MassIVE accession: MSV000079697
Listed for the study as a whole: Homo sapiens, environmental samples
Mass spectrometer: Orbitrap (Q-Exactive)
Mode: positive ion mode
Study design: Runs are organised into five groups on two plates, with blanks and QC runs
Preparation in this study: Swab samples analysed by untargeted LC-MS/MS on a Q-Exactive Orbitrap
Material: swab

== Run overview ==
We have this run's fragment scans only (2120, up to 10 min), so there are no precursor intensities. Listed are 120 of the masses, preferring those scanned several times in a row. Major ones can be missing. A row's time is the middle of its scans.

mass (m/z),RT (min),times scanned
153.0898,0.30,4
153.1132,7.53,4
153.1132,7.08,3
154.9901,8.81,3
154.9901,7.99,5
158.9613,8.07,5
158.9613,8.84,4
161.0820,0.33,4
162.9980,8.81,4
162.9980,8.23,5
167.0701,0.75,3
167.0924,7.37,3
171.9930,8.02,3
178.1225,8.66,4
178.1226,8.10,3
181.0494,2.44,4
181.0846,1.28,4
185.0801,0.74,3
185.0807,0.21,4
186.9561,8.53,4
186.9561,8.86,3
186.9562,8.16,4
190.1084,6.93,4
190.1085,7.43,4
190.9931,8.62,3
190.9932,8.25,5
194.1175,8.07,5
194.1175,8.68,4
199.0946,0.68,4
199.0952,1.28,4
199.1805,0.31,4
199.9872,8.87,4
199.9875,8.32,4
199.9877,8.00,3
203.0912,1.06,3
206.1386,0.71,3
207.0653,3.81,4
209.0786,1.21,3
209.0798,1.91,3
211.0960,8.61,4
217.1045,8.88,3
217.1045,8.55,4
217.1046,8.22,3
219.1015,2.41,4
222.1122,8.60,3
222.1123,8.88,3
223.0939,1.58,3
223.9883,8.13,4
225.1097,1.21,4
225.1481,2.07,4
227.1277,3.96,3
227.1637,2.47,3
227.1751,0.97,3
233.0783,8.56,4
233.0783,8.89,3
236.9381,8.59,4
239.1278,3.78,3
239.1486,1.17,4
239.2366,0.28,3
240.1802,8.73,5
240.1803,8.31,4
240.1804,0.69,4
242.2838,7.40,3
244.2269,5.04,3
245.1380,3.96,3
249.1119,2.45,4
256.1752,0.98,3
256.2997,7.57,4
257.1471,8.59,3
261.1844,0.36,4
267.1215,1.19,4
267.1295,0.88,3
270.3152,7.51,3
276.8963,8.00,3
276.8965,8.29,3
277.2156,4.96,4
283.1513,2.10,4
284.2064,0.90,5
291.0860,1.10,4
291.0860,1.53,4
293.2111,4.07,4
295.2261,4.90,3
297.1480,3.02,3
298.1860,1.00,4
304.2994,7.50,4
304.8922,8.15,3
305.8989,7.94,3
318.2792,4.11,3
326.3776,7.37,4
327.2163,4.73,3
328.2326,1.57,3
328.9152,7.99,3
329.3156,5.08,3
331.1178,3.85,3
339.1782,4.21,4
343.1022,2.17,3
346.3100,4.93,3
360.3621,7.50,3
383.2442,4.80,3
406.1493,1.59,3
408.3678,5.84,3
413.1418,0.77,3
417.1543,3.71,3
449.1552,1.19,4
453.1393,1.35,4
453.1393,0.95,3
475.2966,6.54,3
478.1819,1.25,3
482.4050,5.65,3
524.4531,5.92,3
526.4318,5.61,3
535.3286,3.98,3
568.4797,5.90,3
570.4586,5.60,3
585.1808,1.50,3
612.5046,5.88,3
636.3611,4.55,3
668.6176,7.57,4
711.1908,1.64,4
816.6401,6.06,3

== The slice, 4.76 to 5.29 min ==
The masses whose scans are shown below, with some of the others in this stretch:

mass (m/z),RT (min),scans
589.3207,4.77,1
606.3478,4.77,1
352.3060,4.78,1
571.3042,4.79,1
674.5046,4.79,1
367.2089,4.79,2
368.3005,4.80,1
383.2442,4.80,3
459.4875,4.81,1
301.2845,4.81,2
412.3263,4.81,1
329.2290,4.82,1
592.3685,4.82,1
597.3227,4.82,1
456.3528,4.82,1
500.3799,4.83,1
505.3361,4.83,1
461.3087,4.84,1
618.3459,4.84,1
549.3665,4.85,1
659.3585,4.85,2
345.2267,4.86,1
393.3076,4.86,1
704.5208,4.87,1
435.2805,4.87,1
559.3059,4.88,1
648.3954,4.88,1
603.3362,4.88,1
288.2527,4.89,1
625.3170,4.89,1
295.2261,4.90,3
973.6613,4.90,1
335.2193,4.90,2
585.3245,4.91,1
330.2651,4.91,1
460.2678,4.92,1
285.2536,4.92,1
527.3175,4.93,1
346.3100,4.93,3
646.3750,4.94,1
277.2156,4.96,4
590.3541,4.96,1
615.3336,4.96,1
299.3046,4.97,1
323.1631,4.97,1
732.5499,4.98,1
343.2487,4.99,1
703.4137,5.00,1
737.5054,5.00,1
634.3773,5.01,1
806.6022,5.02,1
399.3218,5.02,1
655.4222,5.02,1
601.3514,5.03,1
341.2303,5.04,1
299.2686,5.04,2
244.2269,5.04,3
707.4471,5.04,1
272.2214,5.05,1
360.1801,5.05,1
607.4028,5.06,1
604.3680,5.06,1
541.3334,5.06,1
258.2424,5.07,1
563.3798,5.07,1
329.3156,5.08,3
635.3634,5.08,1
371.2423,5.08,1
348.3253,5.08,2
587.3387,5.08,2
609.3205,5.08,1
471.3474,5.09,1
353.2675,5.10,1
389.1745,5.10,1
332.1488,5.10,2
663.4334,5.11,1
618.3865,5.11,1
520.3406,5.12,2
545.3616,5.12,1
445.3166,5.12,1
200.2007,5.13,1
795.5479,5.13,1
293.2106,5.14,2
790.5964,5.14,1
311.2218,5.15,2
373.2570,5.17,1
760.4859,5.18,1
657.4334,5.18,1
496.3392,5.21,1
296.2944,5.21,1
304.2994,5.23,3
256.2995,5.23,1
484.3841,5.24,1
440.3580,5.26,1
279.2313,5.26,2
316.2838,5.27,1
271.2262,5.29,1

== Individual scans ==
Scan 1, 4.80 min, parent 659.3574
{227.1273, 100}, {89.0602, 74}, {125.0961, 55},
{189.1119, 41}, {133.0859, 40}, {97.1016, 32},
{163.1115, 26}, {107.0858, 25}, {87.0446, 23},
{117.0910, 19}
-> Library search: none. Candidate ion formulas, none certain: C40H51O8+, score 0.47. By mass alone: 125.0961 C8H13O+, 117.0910 C6H13O2+, 107.0858 C8H11+, 97.1016 C7H13+, 89.0602 C4H9O2+, 87.0446 C4H7O2+. Possible markers: 89.0602 (polyethylene glycol unit).

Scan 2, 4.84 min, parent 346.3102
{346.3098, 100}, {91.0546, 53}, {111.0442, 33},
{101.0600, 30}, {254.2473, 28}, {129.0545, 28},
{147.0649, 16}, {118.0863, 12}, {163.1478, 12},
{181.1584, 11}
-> Tentatively CC(=O)CCCCCCCCCCCC[N+](C)(C)Cc1ccccc1 or a related isomer (C23H40NO, [M]+).

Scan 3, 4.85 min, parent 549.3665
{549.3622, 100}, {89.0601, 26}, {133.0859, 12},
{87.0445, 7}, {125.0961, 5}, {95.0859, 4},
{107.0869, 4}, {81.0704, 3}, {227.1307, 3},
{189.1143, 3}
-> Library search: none. No confident formula. By mass alone: 125.0961 C8H13O+, 95.0859 C7H11+, 89.0601 C4H9O2+, 87.0445 C4H7O2+, 81.0704 C6H9+. Possible markers: 89.0601 (polyethylene glycol unit).

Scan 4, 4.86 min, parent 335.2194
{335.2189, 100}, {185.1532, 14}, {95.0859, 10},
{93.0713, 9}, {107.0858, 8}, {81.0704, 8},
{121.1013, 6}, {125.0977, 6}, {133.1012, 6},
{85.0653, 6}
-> C18H32NaO4+; most likely C18H32O4 as [M+Na]+. No structure assigned. This scan alone may not settle the call. (p = 0.74).
Annotated peaks: m/z 81.0704 C6H9+ | m/z 85.0653 C5H9O+ | m/z 95.0859 C7H11+ | m/z 107.0858 C8H11+ | m/z 121.1013 C9H13+ | m/z 185.1532 C11H21O2+ | m/z 335.2189 precursor

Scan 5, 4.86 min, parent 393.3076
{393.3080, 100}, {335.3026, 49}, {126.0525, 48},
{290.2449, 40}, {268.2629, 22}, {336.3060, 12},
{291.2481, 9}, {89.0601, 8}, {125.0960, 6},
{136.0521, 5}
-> Best ion formula, uncertain: C21H42N2NaO3+. This ion alone may not settle the call. (p = 0.55).
Annotated peaks: m/z 125.0960 C8H13O+ | m/z 126.0525 C4H9NNaO2+ | m/z 136.0521 C8H8O2+• | m/z 268.2629 C17H34NO+ | m/z 290.2449 C17H33NNaO+ | m/z 335.3026 C19H40N2NaO+ | m/z 393.3080 precursor

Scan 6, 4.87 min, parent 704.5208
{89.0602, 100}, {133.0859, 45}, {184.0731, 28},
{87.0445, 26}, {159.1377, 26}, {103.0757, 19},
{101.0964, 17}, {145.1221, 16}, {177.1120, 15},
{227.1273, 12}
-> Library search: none. Candidate ion formulas, none certain: C38H75NO8P+, score 0.83. Top candidate: [M+H]+ of C38H74NO8P. Assuming C38H75NO8P+: fragment formulas: 227.1273 C12H19O4+, 184.0731 C5H15NO4P+, 159.1377 C9H19O2+, 145.1221 C8H17O2+, 103.0757 C5H11O2+, 101.0964 C6H13O+, 87.0445 C4H7O2+.

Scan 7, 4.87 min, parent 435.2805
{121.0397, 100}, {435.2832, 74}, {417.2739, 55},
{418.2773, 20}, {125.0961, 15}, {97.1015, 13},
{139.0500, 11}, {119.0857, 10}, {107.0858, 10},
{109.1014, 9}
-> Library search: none. No confident formula. By mass alone: 139.0500 C6H7N2O2+, 125.0961 C8H13O+, 119.0857 C9H11+, 109.1014 C8H13+, 107.0858 C8H11+, 97.1015 C7H13+.

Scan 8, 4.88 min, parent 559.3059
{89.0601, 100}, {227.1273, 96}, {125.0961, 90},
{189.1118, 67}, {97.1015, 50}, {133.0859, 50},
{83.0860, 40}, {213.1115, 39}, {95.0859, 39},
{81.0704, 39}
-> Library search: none. No confident formula. By mass alone: 125.0961 C8H13O+, 97.1015 C7H13+, 95.0859 C7H11+, 89.0601 C4H9O2+, 83.0860 C6H11+, 81.0704 C6H9+. Possible markers: 89.0601 (polyethylene glycol unit).

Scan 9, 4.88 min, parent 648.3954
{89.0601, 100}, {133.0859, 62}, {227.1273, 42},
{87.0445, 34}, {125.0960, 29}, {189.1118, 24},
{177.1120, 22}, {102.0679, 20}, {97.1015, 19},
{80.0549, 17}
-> C32H58NO12+; most likely C32H54O12 as [M+NH4]+. No structure assigned. This scan alone may not settle the call. (p = 0.84).
Annotated peaks: m/z 87.0445 C4H7O2+ | m/z 89.0601 C4H9O2+ | m/z 97.1015 C7H13+ | m/z 125.0960 C8H13O+ | m/z 177.1120 C8H17O4+ | m/z 189.1118 C9H17O4+ | m/z 227.1273 C12H19O4+

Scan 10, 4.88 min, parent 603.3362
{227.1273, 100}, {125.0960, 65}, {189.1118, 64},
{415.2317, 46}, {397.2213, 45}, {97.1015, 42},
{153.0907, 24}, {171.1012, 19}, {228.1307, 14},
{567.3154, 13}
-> Best ion formula, uncertain: C30H51O12+.
Annotated peaks: m/z 97.1015 C7H13+ | m/z 125.0960 C8H13O+ | m/z 153.0907 C9H13O2+ | m/z 171.1012 C9H15O3+ | m/z 189.1118 C9H17O4+ | m/z 227.1273 C12H19O4+ | m/z 397.2213 C21H33O7+ | m/z 415.2317 C21H35O8+ | m/z 567.3154 C30H47O10+

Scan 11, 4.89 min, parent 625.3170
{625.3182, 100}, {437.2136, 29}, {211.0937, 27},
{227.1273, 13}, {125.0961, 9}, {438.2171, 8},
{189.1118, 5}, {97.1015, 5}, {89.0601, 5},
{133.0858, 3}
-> Best ion formula, uncertain: C30H50NaO12+.
Annotated peaks: m/z 89.0601 C4H9O2+ | m/z 97.1015 C7H13+ | m/z 125.0961 C8H13O+ | m/z 189.1118 C9H17O4+ | m/z 211.0937 C9H16NaO4+ | m/z 227.1273 C12H19O4+ | m/z 437.2136 C21H34NaO8+ | m/z 625.3182 precursor

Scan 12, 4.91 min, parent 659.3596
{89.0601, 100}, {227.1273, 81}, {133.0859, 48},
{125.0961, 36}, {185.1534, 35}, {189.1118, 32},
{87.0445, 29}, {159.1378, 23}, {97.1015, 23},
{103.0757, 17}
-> Best ion formula, uncertain: C33H55O13+. This ion alone may not settle the call. (p = 0.67).
Annotated peaks: m/z 87.0445 C4H7O2+ | m/z 89.0601 C4H9O2+ | m/z 97.1015 C7H13+ | m/z 103.0757 C5H11O2+ | m/z 125.0961 C8H13O+ | m/z 159.1378 C9H19O2+ | m/z 185.1534 C11H21O2+ | m/z 189.1118 C9H17O4+ | m/z 227.1273 C12H19O4+

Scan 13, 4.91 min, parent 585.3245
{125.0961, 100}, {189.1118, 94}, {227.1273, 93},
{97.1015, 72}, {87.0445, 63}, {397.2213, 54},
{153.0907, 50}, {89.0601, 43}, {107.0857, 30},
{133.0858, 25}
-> Best ion formula, uncertain: C30H49O11+.
Annotated peaks: m/z 87.0445 C4H7O2+ | m/z 89.0601 C4H9O2+ | m/z 97.1015 C7H13+ | m/z 107.0857 C8H11+ | m/z 125.0961 C8H13O+ | m/z 153.0907 C9H13O2+ | m/z 189.1118 C9H17O4+ | m/z 227.1273 C12H19O4+ | m/z 397.2213 C21H33O7+

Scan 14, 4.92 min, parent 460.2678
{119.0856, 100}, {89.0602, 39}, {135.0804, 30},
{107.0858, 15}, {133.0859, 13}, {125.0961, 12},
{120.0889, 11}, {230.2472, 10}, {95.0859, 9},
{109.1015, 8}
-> Best ion formula, uncertain: C25H35N5NaO2+. This scan alone may not settle the call. (p = 0.83).
Annotated peaks: m/z 95.0859 C7H11+ | m/z 107.0858 C8H11+ | m/z 109.1015 C8H13+ | m/z 119.0856 C9H11+ | m/z 125.0961 C8H13O+ | m/z 135.0804 C9H11O+

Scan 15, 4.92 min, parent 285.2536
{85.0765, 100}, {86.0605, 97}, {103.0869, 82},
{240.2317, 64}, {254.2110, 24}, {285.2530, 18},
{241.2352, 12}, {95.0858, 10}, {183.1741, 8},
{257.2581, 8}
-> C16H33N2O2+; most likely C16H32N2O2 as [M+H]+. No structure assigned. (p = 0.87).
Annotated peaks: m/z 85.0765 C4H9N2+ | m/z 86.0605 C4H8NO+ | m/z 95.0858 C7H11+ | m/z 103.0869 C4H11N2O+ | m/z 183.1741 C12H23O+ | m/z 240.2317 C15H30NO+ | m/z 254.2110 C15H28NO2+ | m/z 257.2581 C15H33N2O+ | m/z 285.2530 precursor
Candidates for C16H32N2O2 [M+H]+, with the chance of each: 16% N-(4-amino-4-oxobutyl)dodecanamide, CCCCCCCCCCCC(=O)NCCCC(N)=O | 4% CCCCCCCCCCCC(=O)NCCCNC=O (in silico) | 80% something else

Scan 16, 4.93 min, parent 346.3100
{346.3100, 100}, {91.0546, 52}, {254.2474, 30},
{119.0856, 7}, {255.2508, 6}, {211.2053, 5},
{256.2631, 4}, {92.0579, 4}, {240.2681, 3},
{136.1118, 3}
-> C23H40NO+; most likely C23H40NO as [M]+. No structure assigned. (p = 0.84). Class: Benzene and substituted derivatives.
Annotated peaks: m/z 91.0546 C7H7+ | m/z 119.0856 C9H11+ | m/z 136.1118 C9H14N+ | m/z 211.2053 C14H27O+ | m/z 240.2681 C16H34N+ | m/z 254.2474 C16H32NO+ | m/z 256.2631 C16H34NO+ | m/z 346.3100 precursor
Candidates for C23H40NO [M]+, with the chance of each: 25% CC(=O)CCCCCCCCCCCC[N+](C)(C)Cc1ccccc1 | 75% something else

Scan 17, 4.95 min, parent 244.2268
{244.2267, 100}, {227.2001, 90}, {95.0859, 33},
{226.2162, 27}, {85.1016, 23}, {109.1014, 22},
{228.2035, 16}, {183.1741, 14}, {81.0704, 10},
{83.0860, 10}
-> Tentatively N-lauroylethanolamine, CCCCCCCCCCCC(=O)NCCO or a related isomer (C14H29NO2, [M+H]+). (p = 0.52). Class: Organonitrogen compounds.
Annotated peaks: m/z 81.0704 C6H9+ | m/z 83.0860 C6H11+ | m/z 85.1016 C6H13+ | m/z 95.0859 C7H11+ | m/z 109.1014 C8H13+ | m/z 183.1741 C12H23O+ | m/z 226.2162 C14H28NO+ | m/z 227.2001 C14H27O2+ | m/z 244.2267 precursor

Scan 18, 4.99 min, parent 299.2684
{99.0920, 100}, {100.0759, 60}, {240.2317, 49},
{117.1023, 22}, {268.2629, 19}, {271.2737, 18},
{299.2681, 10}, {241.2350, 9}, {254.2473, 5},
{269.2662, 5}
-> C17H35N2O2+; most likely C17H34N2O2 as [M+H]+. No structure assigned. (p = 0.94).
Annotated peaks: m/z 99.0920 C5H11N2+ | m/z 100.0759 C5H10NO+ | m/z 117.1023 C5H13N2O+ | m/z 240.2317 C15H30NO+ | m/z 254.2473 C16H32NO+ | m/z 271.2737 C16H35N2O+ | m/z 299.2681 precursor
Candidates for C17H34N2O2 [M+H]+, with the chance of each: 8% CCCCCCCCCCCC(=O)NCCCN(C)C=O (in silico) | 3% CCCCCCCCCCCC(=O)NCCCCNC=O (in silico) | 89% something else

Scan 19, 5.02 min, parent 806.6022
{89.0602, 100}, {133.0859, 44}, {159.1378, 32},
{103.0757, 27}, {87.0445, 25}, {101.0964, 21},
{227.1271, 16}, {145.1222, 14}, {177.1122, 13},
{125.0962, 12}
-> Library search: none. No confident formula. By mass alone: 145.1222 C8H17O2+, 125.0962 C8H13O+, 103.0757 C5H11O2+, 101.0964 C6H13O+, 89.0602 C4H9O2+, 87.0445 C4H7O2+. Possible markers: 89.0602 (polyethylene glycol unit).

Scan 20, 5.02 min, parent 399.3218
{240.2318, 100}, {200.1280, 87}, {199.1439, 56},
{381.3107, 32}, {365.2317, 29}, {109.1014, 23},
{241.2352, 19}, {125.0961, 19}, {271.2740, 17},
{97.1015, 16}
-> C22H43N2O4+; most likely C22H42N2O4 as [M+H]+. No structure assigned. (p = 0.94).
Annotated peaks: m/z 97.1015 C7H13+ | m/z 109.1014 C8H13+ | m/z 125.0961 C8H13O+ | m/z 199.1439 C10H19N2O2+ | m/z 200.1280 C10H18NO3+ | m/z 240.2318 C15H30NO+ | m/z 271.2740 C16H35N2O+ | m/z 381.3107 C22H41N2O3+

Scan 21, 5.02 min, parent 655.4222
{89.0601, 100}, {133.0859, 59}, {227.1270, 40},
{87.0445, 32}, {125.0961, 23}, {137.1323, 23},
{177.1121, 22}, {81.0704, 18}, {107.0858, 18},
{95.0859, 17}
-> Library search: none. No confident formula. By mass alone: 137.1323 C10H17+, 125.0961 C8H13O+, 107.0858 C8H11+, 95.0859 C7H11+, 89.0601 C4H9O2+, 87.0445 C4H7O2+, 81.0704 C6H9+. Possible markers: 89.0601 (polyethylene glycol unit).

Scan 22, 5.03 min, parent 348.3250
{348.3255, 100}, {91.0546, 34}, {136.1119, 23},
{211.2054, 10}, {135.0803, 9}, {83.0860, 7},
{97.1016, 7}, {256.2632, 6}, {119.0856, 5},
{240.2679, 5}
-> Composition C23H42NO+; not identified further. (p = 1.00). Class: Benzene and substituted derivatives.
Annotated peaks: m/z 83.0860 C6H11+ | m/z 91.0546 C7H7+ | m/z 97.1016 C7H13+ | m/z 119.0856 C9H11+ | m/z 135.0803 C9H11O+ | m/z 136.1119 C9H14N+ | m/z 211.2054 C14H27O+ | m/z 240.2679 C16H34N+ | m/z 256.2632 C16H34NO+ | m/z 348.3255 precursor

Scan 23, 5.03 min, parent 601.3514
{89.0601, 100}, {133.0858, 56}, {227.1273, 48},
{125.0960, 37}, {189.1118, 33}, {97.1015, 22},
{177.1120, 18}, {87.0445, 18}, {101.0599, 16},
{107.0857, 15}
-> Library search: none. No confident formula. By mass alone: 125.0960 C8H13O+, 107.0857 C8H11+, 101.0599 C5H9O2+, 97.1015 C7H13+, 89.0601 C4H9O2+, 87.0445 C4H7O2+. Possible markers: 89.0601 (polyethylene glycol unit).

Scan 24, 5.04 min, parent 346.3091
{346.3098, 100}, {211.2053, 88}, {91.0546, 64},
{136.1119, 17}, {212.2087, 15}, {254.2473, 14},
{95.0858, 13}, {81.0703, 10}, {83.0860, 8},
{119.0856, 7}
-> C23H40NO+; most likely C23H40NO as [M]+. No structure assigned. (p = 0.73).
Annotated peaks: m/z 81.0703 C6H9+ | m/z 83.0860 C6H11+ | m/z 91.0546 C7H7+ | m/z 95.0858 C7H11+ | m/z 119.0856 C9H11+ | m/z 136.1119 C9H14N+ | m/z 211.2053 C14H27O+ | m/z 254.2473 C16H32NO+ | m/z 346.3098 precursor
Candidates for C23H40NO [M]+, with the chance of each: 19% CCCCCCCCCC(=O)CCCC[N+](C)(C)Cc1ccccc1 (in silico) | 81% something else

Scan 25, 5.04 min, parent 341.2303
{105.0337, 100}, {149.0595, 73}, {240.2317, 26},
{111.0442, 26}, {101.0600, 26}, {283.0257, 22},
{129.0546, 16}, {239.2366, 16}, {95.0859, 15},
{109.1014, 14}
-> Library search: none. No confident formula. By mass alone: 129.0546 C6H9O3+, 111.0442 C6H7O2+, 109.1014 C8H13+, 101.0600 C5H9O2+, 95.0859 C7H11+.

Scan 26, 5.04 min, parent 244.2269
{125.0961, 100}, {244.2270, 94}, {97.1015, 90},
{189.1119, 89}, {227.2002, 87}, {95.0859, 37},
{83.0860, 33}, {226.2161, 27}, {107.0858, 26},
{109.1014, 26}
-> Tentatively N-lauroylethanolamine, CCCCCCCCCCCC(=O)NCCO or a related isomer (C14H29NO2, [M+H]+). (p = 0.68).
Annotated peaks: m/z 83.0860 C6H11+ | m/z 95.0859 C7H11+ | m/z 97.1015 C7H13+ | m/z 107.0858 C8H11+ | m/z 109.1014 C8H13+ | m/z 125.0961 C8H13O+ | m/z 226.2161 C14H28NO+ | m/z 227.2002 C14H27O2+ | m/z 244.2270 precursor

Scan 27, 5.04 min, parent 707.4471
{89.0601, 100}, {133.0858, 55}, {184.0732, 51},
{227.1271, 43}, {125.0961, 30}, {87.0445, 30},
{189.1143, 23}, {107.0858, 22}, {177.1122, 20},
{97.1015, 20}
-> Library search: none. Candidate ion formulas, none certain: C38H63N2O10+, score 0.18. By mass alone: 125.0961 C8H13O+, 107.0858 C8H11+, 97.1015 C7H13+, 89.0601 C4H9O2+, 87.0445 C4H7O2+. Possible markers: 89.0601 (polyethylene glycol unit).

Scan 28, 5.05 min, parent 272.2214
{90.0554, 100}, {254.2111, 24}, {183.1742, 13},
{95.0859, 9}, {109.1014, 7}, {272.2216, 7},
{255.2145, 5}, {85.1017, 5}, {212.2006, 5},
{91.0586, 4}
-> Likely 2-(dodecanoylamino)propanoic acid, CCCCCCCCCCCC(=O)NC(C)C(=O)O or a close isomer (C15H29NO3, [M+H]+). (p = 0.81). Class: Carboxylic acids and derivatives.
Annotated peaks: m/z 85.1017 C6H13+ | m/z 90.0554 C3H8NO2+ | m/z 95.0859 C7H11+ | m/z 109.1014 C8H13+ | m/z 183.1742 C12H23O+ | m/z 212.2006 C13H26NO+ | m/z 254.2111 C15H28NO2+ | m/z 272.2216 precursor
Candidates for C15H29NO3 [M+H]+, with the chance of each: 40% 2-(dodecanoylamino)propanoic acid, CCCCCCCCCCCC(=O)NC(C)C(=O)O | 17% N-Dodecanoyl-N-methylglycine, CCCCCCCCCCCC(=O)N(C)CC(=O)O | 43% something else

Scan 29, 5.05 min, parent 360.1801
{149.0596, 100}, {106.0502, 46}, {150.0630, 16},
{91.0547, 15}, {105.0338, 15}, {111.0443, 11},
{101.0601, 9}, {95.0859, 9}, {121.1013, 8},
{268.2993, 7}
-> Best ion formula, uncertain: C20H26NO5+. This scan alone may not settle the call. (p = 0.73).
Annotated peaks: m/z 91.0547 C7H7+ | m/z 95.0859 C7H11+ | m/z 101.0601 C5H9O2+ | m/z 105.0338 C7H5O+ | m/z 111.0443 C6H7O2+ | m/z 121.1013 C9H13+ | m/z 149.0596 C9H9O2+

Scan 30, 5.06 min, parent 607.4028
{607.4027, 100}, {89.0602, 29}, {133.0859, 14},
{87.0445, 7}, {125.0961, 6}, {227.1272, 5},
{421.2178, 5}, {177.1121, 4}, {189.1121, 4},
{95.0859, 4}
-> C29H60NaO11+; most likely C29H60O11 as [M+Na]+. No structure assigned. This ion alone may not settle the call. (p = 0.87).
Annotated peaks: m/z 87.0445 C4H7O2+ | m/z 89.0602 C4H9O2+ | m/z 95.0859 C7H11+ | m/z 125.0961 C8H13O+ | m/z 177.1121 C8H17O4+ | m/z 189.1121 C9H17O4+ | m/z 227.1272 C12H19O4+ | m/z 607.4027 precursor

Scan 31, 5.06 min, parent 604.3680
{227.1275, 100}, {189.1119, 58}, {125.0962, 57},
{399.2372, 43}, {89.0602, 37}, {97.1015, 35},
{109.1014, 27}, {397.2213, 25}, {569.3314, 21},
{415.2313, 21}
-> Best ion formula, uncertain: C30H54NO11+.
Annotated peaks: m/z 89.0602 C4H9O2+ | m/z 97.1015 C7H13+ | m/z 109.1014 C8H13+ | m/z 125.0962 C8H13O+ | m/z 189.1119 C9H17O4+ | m/z 227.1275 C12H19O4+ | m/z 397.2213 C21H33O7+ | m/z 399.2372 C21H35O7+ | m/z 415.2313 C21H35O8+ | m/z 569.3314 C30H49O10+

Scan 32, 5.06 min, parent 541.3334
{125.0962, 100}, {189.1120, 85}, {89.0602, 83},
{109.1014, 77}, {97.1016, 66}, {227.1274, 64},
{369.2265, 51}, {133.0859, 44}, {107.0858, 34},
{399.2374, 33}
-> Best ion formula, uncertain: C27H50NaO9+. This spectrum alone may not be enough to confirm it. (p = 0.74).
Annotated peaks: m/z 89.0602 C4H9O2+ | m/z 97.1016 C7H13+ | m/z 107.0858 C8H11+ | m/z 109.1014 C8H13+ | m/z 125.0962 C8H13O+ | m/z 189.1120 C9H17O4+ | m/z 227.1274 C12H19O4+
Candidates for C27H50O9 [M+Na]+, with the chance of each: 9% CCCCCCCCC(CC(=O)O)OC(=O)CC(CCCCCCC)OC1OC(C)C(O)C(O)C1O (in silico) | 3% CCCCCCCC(CC(=O)OC)OC(=O)CC(CCCCCCC)OC1OC(C)C(O)C(O)C1O (in silico) | 88% something else

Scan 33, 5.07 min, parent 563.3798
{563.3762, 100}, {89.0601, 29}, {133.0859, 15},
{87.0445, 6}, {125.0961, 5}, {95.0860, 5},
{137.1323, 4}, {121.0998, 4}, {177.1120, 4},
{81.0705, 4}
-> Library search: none. Candidate ion formulas, none certain: C29H55O10+, score 0.22; C30H51N4O6+, score 0.14. By mass alone: 137.1323 C10H17+, 125.0961 C8H13O+, 95.0860 C7H11+, 89.0601 C4H9O2+, 87.0445 C4H7O2+, 81.0705 C6H9+. Possible markers: 89.0601 (polyethylene glycol unit).

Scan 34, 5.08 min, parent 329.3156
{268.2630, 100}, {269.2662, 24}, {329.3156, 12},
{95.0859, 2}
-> Likely N,N-dimethyl-3-(tetradecanoylamino)propan-1-amine oxide, CCCCCCCCCCCCCC(=O)NCCC[N+](C)(C)[O-] or a close isomer (C19H40N2O2, [M+H]+). (p = 0.72). Class: Fatty Acyls.
Annotated peaks: m/z 268.2630 C17H34NO+ | m/z 329.3156 precursor

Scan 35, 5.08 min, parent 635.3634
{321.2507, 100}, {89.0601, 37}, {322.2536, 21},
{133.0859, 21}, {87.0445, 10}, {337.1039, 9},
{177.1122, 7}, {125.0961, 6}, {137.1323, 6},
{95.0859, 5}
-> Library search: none. No confident formula. By mass alone: 137.1323 C10H17+, 125.0961 C8H13O+, 95.0859 C7H11+, 89.0601 C4H9O2+, 87.0445 C4H7O2+. Possible markers: 89.0601 (polyethylene glycol unit).

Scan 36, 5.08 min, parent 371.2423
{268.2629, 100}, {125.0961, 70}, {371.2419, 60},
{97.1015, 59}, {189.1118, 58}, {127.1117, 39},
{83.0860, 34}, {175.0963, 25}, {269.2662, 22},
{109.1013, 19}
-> C20H35O6+; most likely C20H34O6 as [M+H]+. No structure assigned. (p = 0.80).
Annotated peaks: m/z 83.0860 C6H11+ | m/z 97.1015 C7H13+ | m/z 109.1013 C8H13+ | m/z 125.0961 C8H13O+ | m/z 127.1117 C8H15O+ | m/z 175.0963 C8H15O4+ | m/z 189.1118 C9H17O4+ | m/z 371.2419 precursor

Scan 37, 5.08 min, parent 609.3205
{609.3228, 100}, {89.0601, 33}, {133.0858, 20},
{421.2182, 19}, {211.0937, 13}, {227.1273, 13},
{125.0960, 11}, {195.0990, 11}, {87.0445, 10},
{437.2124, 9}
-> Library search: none. No confident formula. By mass alone: 125.0960 C8H13O+, 89.0601 C4H9O2+, 87.0445 C4H7O2+. Possible markers: 89.0601 (polyethylene glycol unit).

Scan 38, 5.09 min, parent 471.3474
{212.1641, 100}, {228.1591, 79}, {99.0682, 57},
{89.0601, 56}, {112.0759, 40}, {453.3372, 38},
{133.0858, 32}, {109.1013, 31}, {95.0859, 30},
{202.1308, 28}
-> C30H47O4+; most likely C30H46O4 as [M+H]+. No structure assigned. (p = 0.84).
Annotated peaks: m/z 95.0859 C7H11+ | m/z 109.1013 C8H13+ | m/z 453.3372 C30H45O3+

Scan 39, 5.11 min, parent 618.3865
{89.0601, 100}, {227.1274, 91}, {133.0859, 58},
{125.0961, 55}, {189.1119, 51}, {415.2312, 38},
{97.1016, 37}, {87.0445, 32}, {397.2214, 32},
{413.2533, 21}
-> C31H56NO11+; most likely C31H52O11 as [M+NH4]+. No structure assigned. (p = 0.94).
Annotated peaks: m/z 87.0445 C4H7O2+ | m/z 89.0601 C4H9O2+ | m/z 97.1016 C7H13+ | m/z 125.0961 C8H13O+ | m/z 189.1119 C9H17O4+ | m/z 227.1274 C12H19O4+ | m/z 397.2214 C21H33O7+ | m/z 413.2533 C22H37O7+ | m/z 415.2312 C21H35O8+

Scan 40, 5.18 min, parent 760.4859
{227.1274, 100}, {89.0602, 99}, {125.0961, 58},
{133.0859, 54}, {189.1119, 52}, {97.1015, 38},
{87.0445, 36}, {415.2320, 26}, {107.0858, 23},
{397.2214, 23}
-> C39H70NO13+; most likely C39H66O13 as [M+NH4]+. No structure assigned. (p = 0.95).
Annotated peaks: m/z 87.0445 C4H7O2+ | m/z 89.0602 C4H9O2+ | m/z 97.1015 C7H13+ | m/z 107.0858 C8H11+ | m/z 125.0961 C8H13O+ | m/z 189.1119 C9H17O4+ | m/z 227.1274 C12H19O4+ | m/z 397.2214 C21H33O7+ | m/z 415.2320 C21H35O8+

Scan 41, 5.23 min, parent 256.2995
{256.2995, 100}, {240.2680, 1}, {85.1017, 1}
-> Composition C17H38N+; not identified further. (p = 0.99).
Annotated peaks: m/z 85.1017 C6H13+ | m/z 240.2680 C16H34N+ | m/z 256.2995 precursor

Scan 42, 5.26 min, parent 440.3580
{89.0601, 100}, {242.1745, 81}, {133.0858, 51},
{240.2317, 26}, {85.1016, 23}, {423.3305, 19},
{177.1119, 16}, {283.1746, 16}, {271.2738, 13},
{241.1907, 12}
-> Composition C22H50NO7+; not identified further. (p = 1.00). Class: Organooxygen compounds.
Annotated peaks: m/z 85.1016 C6H13+ | m/z 89.0601 C4H9O2+ | m/z 177.1119 C8H17O4+ | m/z 240.2317 C15H30NO+ | m/z 242.1745 C13H24NO3+ | m/z 283.1746 C12H27O7+ | m/z 423.3305 C22H47O7+

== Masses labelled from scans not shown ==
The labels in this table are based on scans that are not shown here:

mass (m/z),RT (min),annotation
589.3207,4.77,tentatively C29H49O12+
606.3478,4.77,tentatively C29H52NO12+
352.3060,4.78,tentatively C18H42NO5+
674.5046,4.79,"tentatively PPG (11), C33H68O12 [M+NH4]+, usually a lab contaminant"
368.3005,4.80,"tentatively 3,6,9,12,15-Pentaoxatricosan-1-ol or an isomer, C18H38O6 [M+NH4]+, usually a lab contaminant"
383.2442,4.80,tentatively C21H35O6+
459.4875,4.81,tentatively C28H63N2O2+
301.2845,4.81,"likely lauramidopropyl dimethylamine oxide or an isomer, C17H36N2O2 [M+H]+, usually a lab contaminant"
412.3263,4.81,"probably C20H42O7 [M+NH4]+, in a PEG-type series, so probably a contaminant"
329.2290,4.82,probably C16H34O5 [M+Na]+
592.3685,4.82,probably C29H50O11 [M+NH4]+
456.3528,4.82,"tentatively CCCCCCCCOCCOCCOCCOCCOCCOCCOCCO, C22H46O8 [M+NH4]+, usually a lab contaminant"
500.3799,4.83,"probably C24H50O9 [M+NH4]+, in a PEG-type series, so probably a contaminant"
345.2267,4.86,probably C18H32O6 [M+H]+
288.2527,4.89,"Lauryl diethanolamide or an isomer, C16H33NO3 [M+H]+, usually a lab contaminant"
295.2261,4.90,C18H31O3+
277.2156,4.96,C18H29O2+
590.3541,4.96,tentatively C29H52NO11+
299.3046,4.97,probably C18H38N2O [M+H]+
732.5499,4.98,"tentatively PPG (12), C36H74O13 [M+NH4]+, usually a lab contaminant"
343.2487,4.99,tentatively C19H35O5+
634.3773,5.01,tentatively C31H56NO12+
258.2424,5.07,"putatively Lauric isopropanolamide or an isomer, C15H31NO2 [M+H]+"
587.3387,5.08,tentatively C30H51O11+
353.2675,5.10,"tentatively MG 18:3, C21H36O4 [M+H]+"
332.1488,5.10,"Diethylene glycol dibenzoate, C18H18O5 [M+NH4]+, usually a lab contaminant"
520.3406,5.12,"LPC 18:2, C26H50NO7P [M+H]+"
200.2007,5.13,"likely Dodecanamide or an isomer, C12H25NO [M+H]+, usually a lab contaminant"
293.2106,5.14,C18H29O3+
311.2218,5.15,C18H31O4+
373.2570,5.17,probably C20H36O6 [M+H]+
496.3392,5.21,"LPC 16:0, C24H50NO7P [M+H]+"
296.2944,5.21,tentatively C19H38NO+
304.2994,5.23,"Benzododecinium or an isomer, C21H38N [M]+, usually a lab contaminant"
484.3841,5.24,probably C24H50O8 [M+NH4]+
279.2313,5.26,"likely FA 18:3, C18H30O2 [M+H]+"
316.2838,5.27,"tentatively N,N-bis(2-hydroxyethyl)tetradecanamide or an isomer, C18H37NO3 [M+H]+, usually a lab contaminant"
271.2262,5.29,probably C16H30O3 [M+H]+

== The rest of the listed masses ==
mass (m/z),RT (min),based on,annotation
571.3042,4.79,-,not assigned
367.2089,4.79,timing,probably [M+Na]+ of the molecule that gives 345.2267 (C18H32O6)
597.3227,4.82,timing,probably [M+Na]+ of the molecule that gives 592.3685 (C29H50O11)
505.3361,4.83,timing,"probably [M+Na]+ of the molecule that gives 500.3799 (C24H50O9), in a PEG-type series, so probably a contaminant"
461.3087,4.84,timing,"probably [M+Na]+ of the molecule that gives 456.3528 (tentatively CCCCCCCCOCCOCCOCCOCCOCCOCCOCCO), usually a lab contaminant"
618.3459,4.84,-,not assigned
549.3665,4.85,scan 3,not assigned
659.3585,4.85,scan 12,tentatively C33H55O13+
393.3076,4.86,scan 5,tentatively C21H42N2NaO3+
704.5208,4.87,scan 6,not assigned
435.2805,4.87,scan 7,not assigned
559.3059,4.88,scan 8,not assigned
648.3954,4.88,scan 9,probably C32H54O12 [M+NH4]+
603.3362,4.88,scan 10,tentatively C30H51O12+
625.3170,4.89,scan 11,tentatively C30H50NaO12+
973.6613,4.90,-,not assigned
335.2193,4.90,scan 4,probably C18H32O4 [M+Na]+
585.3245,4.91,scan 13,tentatively C30H49O11+
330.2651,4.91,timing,probably [M+NH4]+ of the molecule that gives 335.2193 (C18H32O4)
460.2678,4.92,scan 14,tentatively C25H35N5NaO2+
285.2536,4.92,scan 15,probably C16H32N2O2 [M+H]+
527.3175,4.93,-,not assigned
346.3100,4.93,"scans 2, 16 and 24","tentatively CC(=O)CCCCCCCCCCCC[N+](C)(C)Cc1ccccc1 or an isomer, C23H40NO [M]+, usually a lab contaminant"
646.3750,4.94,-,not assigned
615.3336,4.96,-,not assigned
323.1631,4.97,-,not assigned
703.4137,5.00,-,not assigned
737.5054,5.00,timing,"probably [M+Na]+ of the molecule that gives 732.5499 (tentatively PPG (12)), usually a lab contaminant"
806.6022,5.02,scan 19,not assigned
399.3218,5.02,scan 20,probably C22H42N2O4 [M+H]+
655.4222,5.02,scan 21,not assigned
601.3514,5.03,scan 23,not assigned
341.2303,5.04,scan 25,not assigned
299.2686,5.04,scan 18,probably C17H34N2O2 [M+H]+
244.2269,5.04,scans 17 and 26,"tentatively N-lauroylethanolamine or an isomer, C14H29NO2 [M+H]+"
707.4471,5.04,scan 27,not assigned
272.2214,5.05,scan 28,"likely 2-(dodecanoylamino)propanoic acid or an isomer, C15H29NO3 [M+H]+"
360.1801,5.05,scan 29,tentatively C20H26NO5+
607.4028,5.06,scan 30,probably C29H60O11 [M+Na]+
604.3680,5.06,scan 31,tentatively C30H54NO11+
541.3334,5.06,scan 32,tentatively C27H50NaO9+
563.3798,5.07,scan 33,not assigned
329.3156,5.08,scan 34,"likely N,N-dimethyl-3-(tetradecanoylamino)propan-1-amine oxide or an isomer, C19H40N2O2 [M+H]+, usually a lab contaminant"
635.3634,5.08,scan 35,not assigned
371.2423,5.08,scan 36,probably C20H34O6 [M+H]+
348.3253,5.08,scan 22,C23H42NO+
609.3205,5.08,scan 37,not assigned
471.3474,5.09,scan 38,probably C30H46O4 [M+H]+
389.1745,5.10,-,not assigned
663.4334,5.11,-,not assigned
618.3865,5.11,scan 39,probably C31H52O11 [M+NH4]+
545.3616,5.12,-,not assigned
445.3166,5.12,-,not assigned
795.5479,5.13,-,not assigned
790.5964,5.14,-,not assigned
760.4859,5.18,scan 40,probably C39H66O13 [M+NH4]+
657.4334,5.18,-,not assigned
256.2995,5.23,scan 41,C17H38N+
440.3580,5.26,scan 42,C22H50NO7+

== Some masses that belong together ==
- At 4.82 min, 2 masses probably come from one molecule, C29H50O11: 592.3685 [M+NH4]+ and 597.3227 [M+Na]+.
- At 4.82 min, 2 masses probably come from one molecule, tentatively CCCCCCCCOCCOCCOCCOCCOCCOCCOCCO (C22H46O8), usually a lab contaminant: 456.3528 [M+NH4]+ and 461.3087 [M+Na]+.
- At 4.83 min, 2 masses probably come from one molecule, C24H50O9, in a PEG-type series, so probably a contaminant: 500.3799 [M+NH4]+ and 505.3361 [M+Na]+.
- At 4.86 min, 2 masses probably come from one molecule, C18H32O6: 345.2267 [M+H]+ and 367.2089 [M+Na]+.
- At 4.90 min, 2 masses probably come from one molecule, C18H32O4: 335.2193 [M+Na]+ and 330.2651 [M+NH4]+.
- At 4.98 min, 2 masses probably come from one molecule, tentatively PPG (12) (C36H74O13), usually a lab contaminant: 732.5499 [M+NH4]+ and 737.5054 [M+Na]+.